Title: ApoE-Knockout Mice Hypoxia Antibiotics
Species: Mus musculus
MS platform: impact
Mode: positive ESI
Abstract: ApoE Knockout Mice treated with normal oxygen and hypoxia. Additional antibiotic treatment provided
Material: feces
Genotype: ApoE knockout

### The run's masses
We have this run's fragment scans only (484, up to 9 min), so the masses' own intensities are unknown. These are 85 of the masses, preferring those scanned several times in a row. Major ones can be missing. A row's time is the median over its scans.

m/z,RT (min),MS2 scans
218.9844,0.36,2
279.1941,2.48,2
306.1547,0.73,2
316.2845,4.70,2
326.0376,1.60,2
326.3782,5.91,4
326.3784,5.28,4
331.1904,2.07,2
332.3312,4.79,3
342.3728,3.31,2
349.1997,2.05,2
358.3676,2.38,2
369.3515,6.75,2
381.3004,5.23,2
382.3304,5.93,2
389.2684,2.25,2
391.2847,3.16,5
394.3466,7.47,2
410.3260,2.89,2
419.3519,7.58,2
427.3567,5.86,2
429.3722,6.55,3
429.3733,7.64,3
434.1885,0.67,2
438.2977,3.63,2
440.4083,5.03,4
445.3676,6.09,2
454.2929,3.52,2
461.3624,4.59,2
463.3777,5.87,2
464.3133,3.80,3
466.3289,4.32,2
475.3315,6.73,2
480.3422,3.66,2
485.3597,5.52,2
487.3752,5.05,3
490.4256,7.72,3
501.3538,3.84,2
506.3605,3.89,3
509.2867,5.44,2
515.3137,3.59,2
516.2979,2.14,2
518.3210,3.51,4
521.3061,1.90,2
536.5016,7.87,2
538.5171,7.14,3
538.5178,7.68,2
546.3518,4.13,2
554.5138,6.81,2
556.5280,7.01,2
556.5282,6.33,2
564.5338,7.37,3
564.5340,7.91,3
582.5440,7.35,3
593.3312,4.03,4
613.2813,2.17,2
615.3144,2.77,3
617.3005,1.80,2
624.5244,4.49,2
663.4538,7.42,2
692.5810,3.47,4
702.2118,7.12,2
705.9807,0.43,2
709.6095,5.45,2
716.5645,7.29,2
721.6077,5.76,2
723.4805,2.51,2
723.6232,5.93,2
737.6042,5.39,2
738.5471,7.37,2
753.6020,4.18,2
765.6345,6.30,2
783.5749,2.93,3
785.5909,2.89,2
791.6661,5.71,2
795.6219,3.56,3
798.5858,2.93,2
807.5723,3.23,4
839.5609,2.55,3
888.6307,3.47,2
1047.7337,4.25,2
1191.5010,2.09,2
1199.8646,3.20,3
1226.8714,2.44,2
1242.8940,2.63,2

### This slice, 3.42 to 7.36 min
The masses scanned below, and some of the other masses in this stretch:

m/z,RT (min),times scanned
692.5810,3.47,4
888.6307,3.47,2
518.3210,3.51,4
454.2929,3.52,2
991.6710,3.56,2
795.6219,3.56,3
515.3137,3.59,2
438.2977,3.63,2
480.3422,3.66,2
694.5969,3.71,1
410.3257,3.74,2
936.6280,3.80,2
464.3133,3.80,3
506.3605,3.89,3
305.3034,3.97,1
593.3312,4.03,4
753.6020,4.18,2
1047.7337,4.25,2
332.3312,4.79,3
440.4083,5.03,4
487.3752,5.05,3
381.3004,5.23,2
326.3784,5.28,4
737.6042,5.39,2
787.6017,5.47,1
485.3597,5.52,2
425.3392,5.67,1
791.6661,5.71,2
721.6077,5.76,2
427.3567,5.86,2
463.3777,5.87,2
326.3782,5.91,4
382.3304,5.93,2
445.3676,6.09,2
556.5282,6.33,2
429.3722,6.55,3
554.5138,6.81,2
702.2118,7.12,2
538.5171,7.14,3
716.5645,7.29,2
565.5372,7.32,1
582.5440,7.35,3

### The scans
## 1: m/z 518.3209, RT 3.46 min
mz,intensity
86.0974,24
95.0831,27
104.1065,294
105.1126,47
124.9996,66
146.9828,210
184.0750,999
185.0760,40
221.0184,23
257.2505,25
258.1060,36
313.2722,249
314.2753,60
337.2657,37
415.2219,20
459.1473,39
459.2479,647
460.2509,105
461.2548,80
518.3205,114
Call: Ion formula C24H50NNaO7P+; adduct and structure open. Class: Glycerophospholipids.
Peak assignments:
m/z 104.1065 C5H14NO+
m/z 146.9828 C2H5NaO4P+
m/z 313.2722 C19H37O3+
m/z 459.2479 C21H41NaO7P+ (loss of C3H9N)
m/z 518.3205 C24H50NNaO7P+ precursor

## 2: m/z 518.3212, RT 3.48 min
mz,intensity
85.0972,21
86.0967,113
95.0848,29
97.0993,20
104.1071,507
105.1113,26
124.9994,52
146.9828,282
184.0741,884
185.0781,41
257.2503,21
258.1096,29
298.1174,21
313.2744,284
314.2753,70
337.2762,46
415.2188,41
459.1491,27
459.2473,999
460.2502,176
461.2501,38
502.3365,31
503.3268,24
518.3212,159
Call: C24H50NO7P, [M+Na]+: LPC 16:0 or an isomer (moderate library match). Compound class: lysophosphatidylcholine.
Peak assignments:
m/z 86.0967 C5H12N+
m/z 95.0848 C7H11+
m/z 104.1071 C5H14NO+
m/z 146.9828 C2H5NaO4P+
m/z 313.2744 C19H37O3+
m/z 459.2473 C21H41NaO7P+ (loss of C3H9N)
m/z 518.3212 C24H50NNaO7P+ precursor

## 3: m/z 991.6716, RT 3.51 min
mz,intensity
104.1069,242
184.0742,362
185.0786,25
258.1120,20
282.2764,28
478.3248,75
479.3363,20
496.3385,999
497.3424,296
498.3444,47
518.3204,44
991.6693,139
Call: Comes out with scan 2, and together they fit one molecule, C24H50NO7P, as [M+Na]+ there and [2M+H]+ here. The ion is then C48H101N2O14P2+.
Peak assignments:
m/z 104.1069 C5H14NO+
m/z 184.0742 C5H15NO4P+
m/z 991.6693 C48H101N2O14P2+ precursor

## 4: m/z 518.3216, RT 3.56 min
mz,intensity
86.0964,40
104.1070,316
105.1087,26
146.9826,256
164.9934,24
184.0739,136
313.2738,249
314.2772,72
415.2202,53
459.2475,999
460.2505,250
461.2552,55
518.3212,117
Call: Level 3: C24H50NO7P | [M+Na]+ | LPC 16:0 or isomer. The spectrum gives chain length, not branching or attachment site.
Peak assignments:
m/z 86.0964 C5H12N+
m/z 104.1070 C5H14NO+
m/z 146.9826 C2H5NaO4P+
m/z 313.2738 C19H37O3+
m/z 415.2202 C19H37NaO6P+
m/z 459.2475 C21H41NaO7P+ (loss of C3H9N)
m/z 518.3212 C24H50NNaO7P+ precursor

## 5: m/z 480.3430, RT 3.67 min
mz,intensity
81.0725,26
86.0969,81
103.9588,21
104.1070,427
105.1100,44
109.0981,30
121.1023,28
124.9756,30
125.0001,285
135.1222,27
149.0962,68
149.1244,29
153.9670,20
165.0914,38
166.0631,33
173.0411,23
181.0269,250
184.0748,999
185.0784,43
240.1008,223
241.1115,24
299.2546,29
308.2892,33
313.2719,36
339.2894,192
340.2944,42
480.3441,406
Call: C24H51NO6P+; most likely C24H50NO6P as [M+H]+. No structure assigned.
Peak assignments:
m/z 86.0969 C5H12N+
m/z 104.1070 C5H14NO+
m/z 125.0001 C2H6O4P+
m/z 149.0962 C10H13O+
m/z 181.0269 C5H10O5P+
m/z 184.0748 C5H15NO4P+
m/z 339.2894 C21H39O3+
m/z 480.3441 C24H51NO6P+ precursor

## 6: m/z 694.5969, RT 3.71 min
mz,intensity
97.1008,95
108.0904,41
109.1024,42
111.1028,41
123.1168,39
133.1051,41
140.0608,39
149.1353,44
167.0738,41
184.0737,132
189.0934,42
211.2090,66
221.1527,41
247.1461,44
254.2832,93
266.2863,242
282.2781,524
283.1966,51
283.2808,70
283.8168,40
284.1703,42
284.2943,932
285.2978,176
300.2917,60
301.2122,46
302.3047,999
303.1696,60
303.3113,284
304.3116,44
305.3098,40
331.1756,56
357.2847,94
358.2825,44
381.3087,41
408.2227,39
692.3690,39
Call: Best ion formula, uncertain: C42H80NO6+.
Peak assignments:
m/z 97.1008 C7H13+
m/z 109.1024 C8H13+
m/z 221.1527 C14H21O2+
m/z 254.2832 C17H36N+
m/z 266.2863 C18H36N+
m/z 282.2781 C18H36NO+
m/z 284.2943 C18H38NO+
m/z 300.2917 C18H38NO2+
m/z 302.3047 C18H40NO2+

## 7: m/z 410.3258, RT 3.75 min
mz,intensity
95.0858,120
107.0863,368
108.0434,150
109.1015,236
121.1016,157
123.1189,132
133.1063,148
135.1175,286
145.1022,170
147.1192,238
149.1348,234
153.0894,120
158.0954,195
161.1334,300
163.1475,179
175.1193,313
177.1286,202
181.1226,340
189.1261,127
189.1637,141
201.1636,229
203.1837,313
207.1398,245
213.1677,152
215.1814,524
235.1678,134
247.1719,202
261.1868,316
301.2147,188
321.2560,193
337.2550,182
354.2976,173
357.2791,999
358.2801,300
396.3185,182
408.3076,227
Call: Ion formula C24H44NO4+; adduct and structure open.
Peak assignments:
m/z 95.0858 C7H11+
m/z 107.0863 C8H11+
m/z 109.1015 C8H13+
m/z 121.1016 C9H13+
m/z 135.1175 C10H15+
m/z 145.1022 C11H13+
m/z 161.1334 C12H17+
m/z 163.1475 C12H19+
m/z 177.1286 C12H17O+
m/z 181.1226 C11H17O2+
m/z 189.1637 C14H21+
m/z 201.1636 C15H21+
m/z 207.1398 C13H19O2+
m/z 215.1814 C16H23+
m/z 357.2791 C24H37O2+ (loss of 2 H2O + NH3)

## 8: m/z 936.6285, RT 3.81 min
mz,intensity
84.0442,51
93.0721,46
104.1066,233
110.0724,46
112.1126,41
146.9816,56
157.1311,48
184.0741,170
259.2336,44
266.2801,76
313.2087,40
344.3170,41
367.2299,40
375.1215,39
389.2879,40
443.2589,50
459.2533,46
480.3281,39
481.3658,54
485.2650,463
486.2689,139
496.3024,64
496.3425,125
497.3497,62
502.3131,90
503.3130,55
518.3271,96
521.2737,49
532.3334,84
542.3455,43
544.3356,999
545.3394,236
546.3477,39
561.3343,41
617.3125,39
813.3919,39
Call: Low-mass fragments fit 104.1066 C5H14NO+, 84.0442 C4H6NO+. Commonly read as 104.1066 (choline), though other structures fit. No formula scored well. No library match.

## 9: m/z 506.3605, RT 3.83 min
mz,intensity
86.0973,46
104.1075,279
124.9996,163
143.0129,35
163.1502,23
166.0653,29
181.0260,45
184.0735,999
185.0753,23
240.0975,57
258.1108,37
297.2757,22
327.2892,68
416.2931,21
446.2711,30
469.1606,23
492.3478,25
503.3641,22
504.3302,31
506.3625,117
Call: Lipid LPC O-18:2 (C26H52NO6P, [M+H]+); chains and positions are not fixed.
Peak assignments:
m/z 86.0973 C5H12N+
m/z 104.1075 C5H14NO+
m/z 124.9996 C2H6O4P+
m/z 181.0260 C5H10O5P+
m/z 184.0735 C5H15NO4P+
m/z 327.2892 C20H39O3+
m/z 506.3625 C26H53NO6P+ precursor

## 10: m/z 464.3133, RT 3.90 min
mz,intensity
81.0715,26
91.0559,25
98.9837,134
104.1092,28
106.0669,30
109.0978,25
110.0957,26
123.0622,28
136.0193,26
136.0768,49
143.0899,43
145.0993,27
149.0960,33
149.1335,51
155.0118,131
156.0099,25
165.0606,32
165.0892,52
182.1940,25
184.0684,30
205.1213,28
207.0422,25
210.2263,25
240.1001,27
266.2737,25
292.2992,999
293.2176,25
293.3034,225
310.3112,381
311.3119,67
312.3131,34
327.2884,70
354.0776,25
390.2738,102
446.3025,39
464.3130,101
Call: C23H47NO6P+; most likely C23H46NO6P as [M+H]+. No structure assigned.
Possible structures for C23H46NO6P [M+H]+ (probability):
CCCCCC=CCC=CCCCCCCCCNCCOP(=O)(O)OCC(O)CO (in silico) 0.14
not listed 0.86
Peak assignments:
m/z 98.9837 H4O4P+
m/z 136.0768 C8H10NO+
m/z 149.1335 C11H17+
m/z 155.0118 C3H8O5P+
m/z 292.2992 C20H38N+
m/z 310.3112 C20H40NO+
m/z 327.2884 C20H39O3+
m/z 464.3130 C23H47NO6P+ precursor

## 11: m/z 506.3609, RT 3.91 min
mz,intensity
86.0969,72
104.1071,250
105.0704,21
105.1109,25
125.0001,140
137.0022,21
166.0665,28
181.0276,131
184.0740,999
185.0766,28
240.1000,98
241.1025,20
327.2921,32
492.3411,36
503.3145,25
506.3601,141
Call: Lipid LPC O-18:2 (C26H52NO6P, [M+H]+); chains and positions are not fixed.
Peak assignments:
m/z 86.0969 C5H12N+
m/z 104.1071 C5H14NO+
m/z 125.0001 C2H6O4P+
m/z 184.0740 C5H15NO4P+
m/z 240.1000 C8H19NO5P+
m/z 506.3601 C26H53NO6P+ precursor

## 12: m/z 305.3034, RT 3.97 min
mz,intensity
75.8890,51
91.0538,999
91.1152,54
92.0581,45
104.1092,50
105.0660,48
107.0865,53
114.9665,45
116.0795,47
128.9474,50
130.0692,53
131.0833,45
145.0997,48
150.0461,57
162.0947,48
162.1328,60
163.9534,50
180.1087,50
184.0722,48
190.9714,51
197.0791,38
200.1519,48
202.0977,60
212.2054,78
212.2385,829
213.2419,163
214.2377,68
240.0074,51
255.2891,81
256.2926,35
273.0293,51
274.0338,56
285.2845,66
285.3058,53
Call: [M]+ of C21H38N; probably Benzododecinium, CCCCCCCCCCCC[N+](C)(C)Cc1ccccc1 or a near isomer. What was isolated is the M+1 isotope of that ion.

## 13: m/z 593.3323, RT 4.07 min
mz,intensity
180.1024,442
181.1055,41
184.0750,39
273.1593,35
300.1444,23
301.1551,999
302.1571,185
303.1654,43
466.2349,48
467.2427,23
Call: C33H45N4O6+; most likely C33H44N4O6 as [M+H]+. No structure assigned. Class: Tetrapyrroles and derivatives.
Possible structures for C33H44N4O6 [M+H]+ (probability):
Urobilinogen, CCC1=C(C)C(Cc2[nH]c(Cc3[nH]c(CC4NC(=O)C(C)=C4CC)c(C)c3CCC(=O)O)c(CCC(=O)O)c2C)NC1=O 0.45
not listed 0.55
Peak assignments:
m/z 180.1024 C10H14NO2+
m/z 301.1551 C17H21N2O3+
m/z 303.1654 C12H23N4O5+
m/z 466.2349 C26H32N3O5+

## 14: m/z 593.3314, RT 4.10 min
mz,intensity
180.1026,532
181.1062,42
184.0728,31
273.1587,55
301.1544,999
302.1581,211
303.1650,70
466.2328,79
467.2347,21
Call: C33H45N4O6+; most likely C33H44N4O6 as [M+H]+. No structure assigned. Class: Tetrapyrroles and derivatives.
Possible structures for C33H44N4O6 [M+H]+ (probability):
Urobilinogen, CCC1=C(C)C(Cc2[nH]c(Cc3[nH]c(CC4NC(=O)C(C)=C4CC)c(C)c3CCC(=O)O)c(CCC(=O)O)c2C)NC1=O 0.45
not listed 0.55
Peak assignments:
m/z 180.1026 C10H14NO2+
m/z 301.1544 C17H21N2O3+
m/z 303.1650 C12H23N4O5+
m/z 466.2328 C26H32N3O5+

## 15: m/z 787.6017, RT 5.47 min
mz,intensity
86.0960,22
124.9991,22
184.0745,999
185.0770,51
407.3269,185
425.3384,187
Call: Best ion formula, uncertain: C44H85NO8P+. Class: Glycerophospholipids. What was isolated is the M+1 isotope of that ion.

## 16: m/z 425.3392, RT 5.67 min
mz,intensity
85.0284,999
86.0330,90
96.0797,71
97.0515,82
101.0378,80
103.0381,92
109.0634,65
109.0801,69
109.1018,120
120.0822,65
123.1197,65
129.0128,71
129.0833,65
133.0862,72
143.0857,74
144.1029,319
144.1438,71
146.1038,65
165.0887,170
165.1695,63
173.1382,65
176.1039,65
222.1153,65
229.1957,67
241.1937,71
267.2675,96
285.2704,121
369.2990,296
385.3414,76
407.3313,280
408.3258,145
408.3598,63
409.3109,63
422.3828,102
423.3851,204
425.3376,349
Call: Neutral losses: H2O to 407.3313. Formula candidates: C24H45N2O4+ 0.79. Top candidate: [M+H]+ of C24H44N2O4. If C24H45N2O4+: assigned product ions: 407.3313 C24H43N2O3+, 369.2990 C22H41O4+, 267.2675 C18H35O+, 229.1957 C17H25+, 165.0887 C5H13N2O4+, 144.1029 C7H14NO2+, 143.0857 C11H11+, 120.0822 C8H10N+, 109.1018 C8H13+, 103.0381 C4H7O3+, 101.0378 C8H5+, 85.0284 C4H5O2+. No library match.

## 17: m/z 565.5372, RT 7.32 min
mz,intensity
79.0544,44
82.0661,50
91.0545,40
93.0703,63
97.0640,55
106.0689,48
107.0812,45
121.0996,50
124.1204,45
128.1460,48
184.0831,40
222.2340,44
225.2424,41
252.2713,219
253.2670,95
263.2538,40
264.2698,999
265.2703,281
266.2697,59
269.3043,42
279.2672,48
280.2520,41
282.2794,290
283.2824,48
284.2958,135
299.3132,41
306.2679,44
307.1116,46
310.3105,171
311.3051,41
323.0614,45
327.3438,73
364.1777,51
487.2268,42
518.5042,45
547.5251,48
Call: Tentatively the lipid Cer 36:2;O2 (C36H69NO3, [M+H]+). What was isolated is the M+1 isotope of that ion.

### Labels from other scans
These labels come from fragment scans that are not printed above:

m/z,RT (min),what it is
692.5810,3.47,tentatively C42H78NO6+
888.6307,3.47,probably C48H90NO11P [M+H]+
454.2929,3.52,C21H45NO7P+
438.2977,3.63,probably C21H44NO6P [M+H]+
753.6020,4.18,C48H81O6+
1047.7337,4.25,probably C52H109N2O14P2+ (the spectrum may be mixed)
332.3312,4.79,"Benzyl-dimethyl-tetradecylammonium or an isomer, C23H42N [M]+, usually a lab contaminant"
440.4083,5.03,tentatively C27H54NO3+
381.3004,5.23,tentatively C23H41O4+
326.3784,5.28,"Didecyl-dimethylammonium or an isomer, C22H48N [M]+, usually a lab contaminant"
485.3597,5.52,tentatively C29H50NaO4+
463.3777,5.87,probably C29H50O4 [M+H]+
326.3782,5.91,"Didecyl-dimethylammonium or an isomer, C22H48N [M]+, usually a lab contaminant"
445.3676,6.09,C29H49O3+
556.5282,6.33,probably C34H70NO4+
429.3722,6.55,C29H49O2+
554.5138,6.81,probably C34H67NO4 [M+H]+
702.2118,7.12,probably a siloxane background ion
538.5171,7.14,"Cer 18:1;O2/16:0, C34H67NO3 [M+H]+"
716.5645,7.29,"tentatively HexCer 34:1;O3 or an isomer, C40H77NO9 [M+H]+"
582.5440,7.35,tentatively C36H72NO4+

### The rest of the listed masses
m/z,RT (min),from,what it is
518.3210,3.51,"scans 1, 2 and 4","tentatively LPC 16:0 or an isomer, C24H50NO7P [M+Na]+"
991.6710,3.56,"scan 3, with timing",probably [2M+H]+ of the molecule that gives 518.3210 (tentatively LPC 16:0 or an isomer)
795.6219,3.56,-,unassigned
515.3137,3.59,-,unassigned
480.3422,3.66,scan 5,probably C24H50NO6P [M+H]+
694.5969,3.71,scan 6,tentatively C42H80NO6+
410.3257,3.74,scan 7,C24H44NO4+
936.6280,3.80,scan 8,unassigned
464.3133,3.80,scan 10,probably C23H46NO6P [M+H]+
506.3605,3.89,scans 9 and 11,"LPC O-18:2, C26H52NO6P [M+H]+"
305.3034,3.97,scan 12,perhaps an isotope peak of C21H38N+
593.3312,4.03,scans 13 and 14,probably C33H44N4O6 [M+H]+
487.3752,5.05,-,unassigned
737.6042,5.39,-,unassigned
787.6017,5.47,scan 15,perhaps an isotope peak of C44H85NO8P+
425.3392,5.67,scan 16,unassigned
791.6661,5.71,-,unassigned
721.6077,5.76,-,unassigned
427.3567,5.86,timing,probably [M+H-2H2O]+ of the molecule that gives 463.3777 (C29H50O4)
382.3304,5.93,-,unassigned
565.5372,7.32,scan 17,perhaps an isotope peak of C36H70NO3+

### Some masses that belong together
- At 3.51 min, 2 masses probably come from one molecule, tentatively LPC 16:0 or an isomer (C24H50NO7P): 518.3210 [M+Na]+ and 991.6710 [2M+H]+.
- At 5.87 min, 2 masses probably come from one molecule, C29H50O4: 463.3777 [M+H]+ and 427.3567 [M+H-2H2O]+.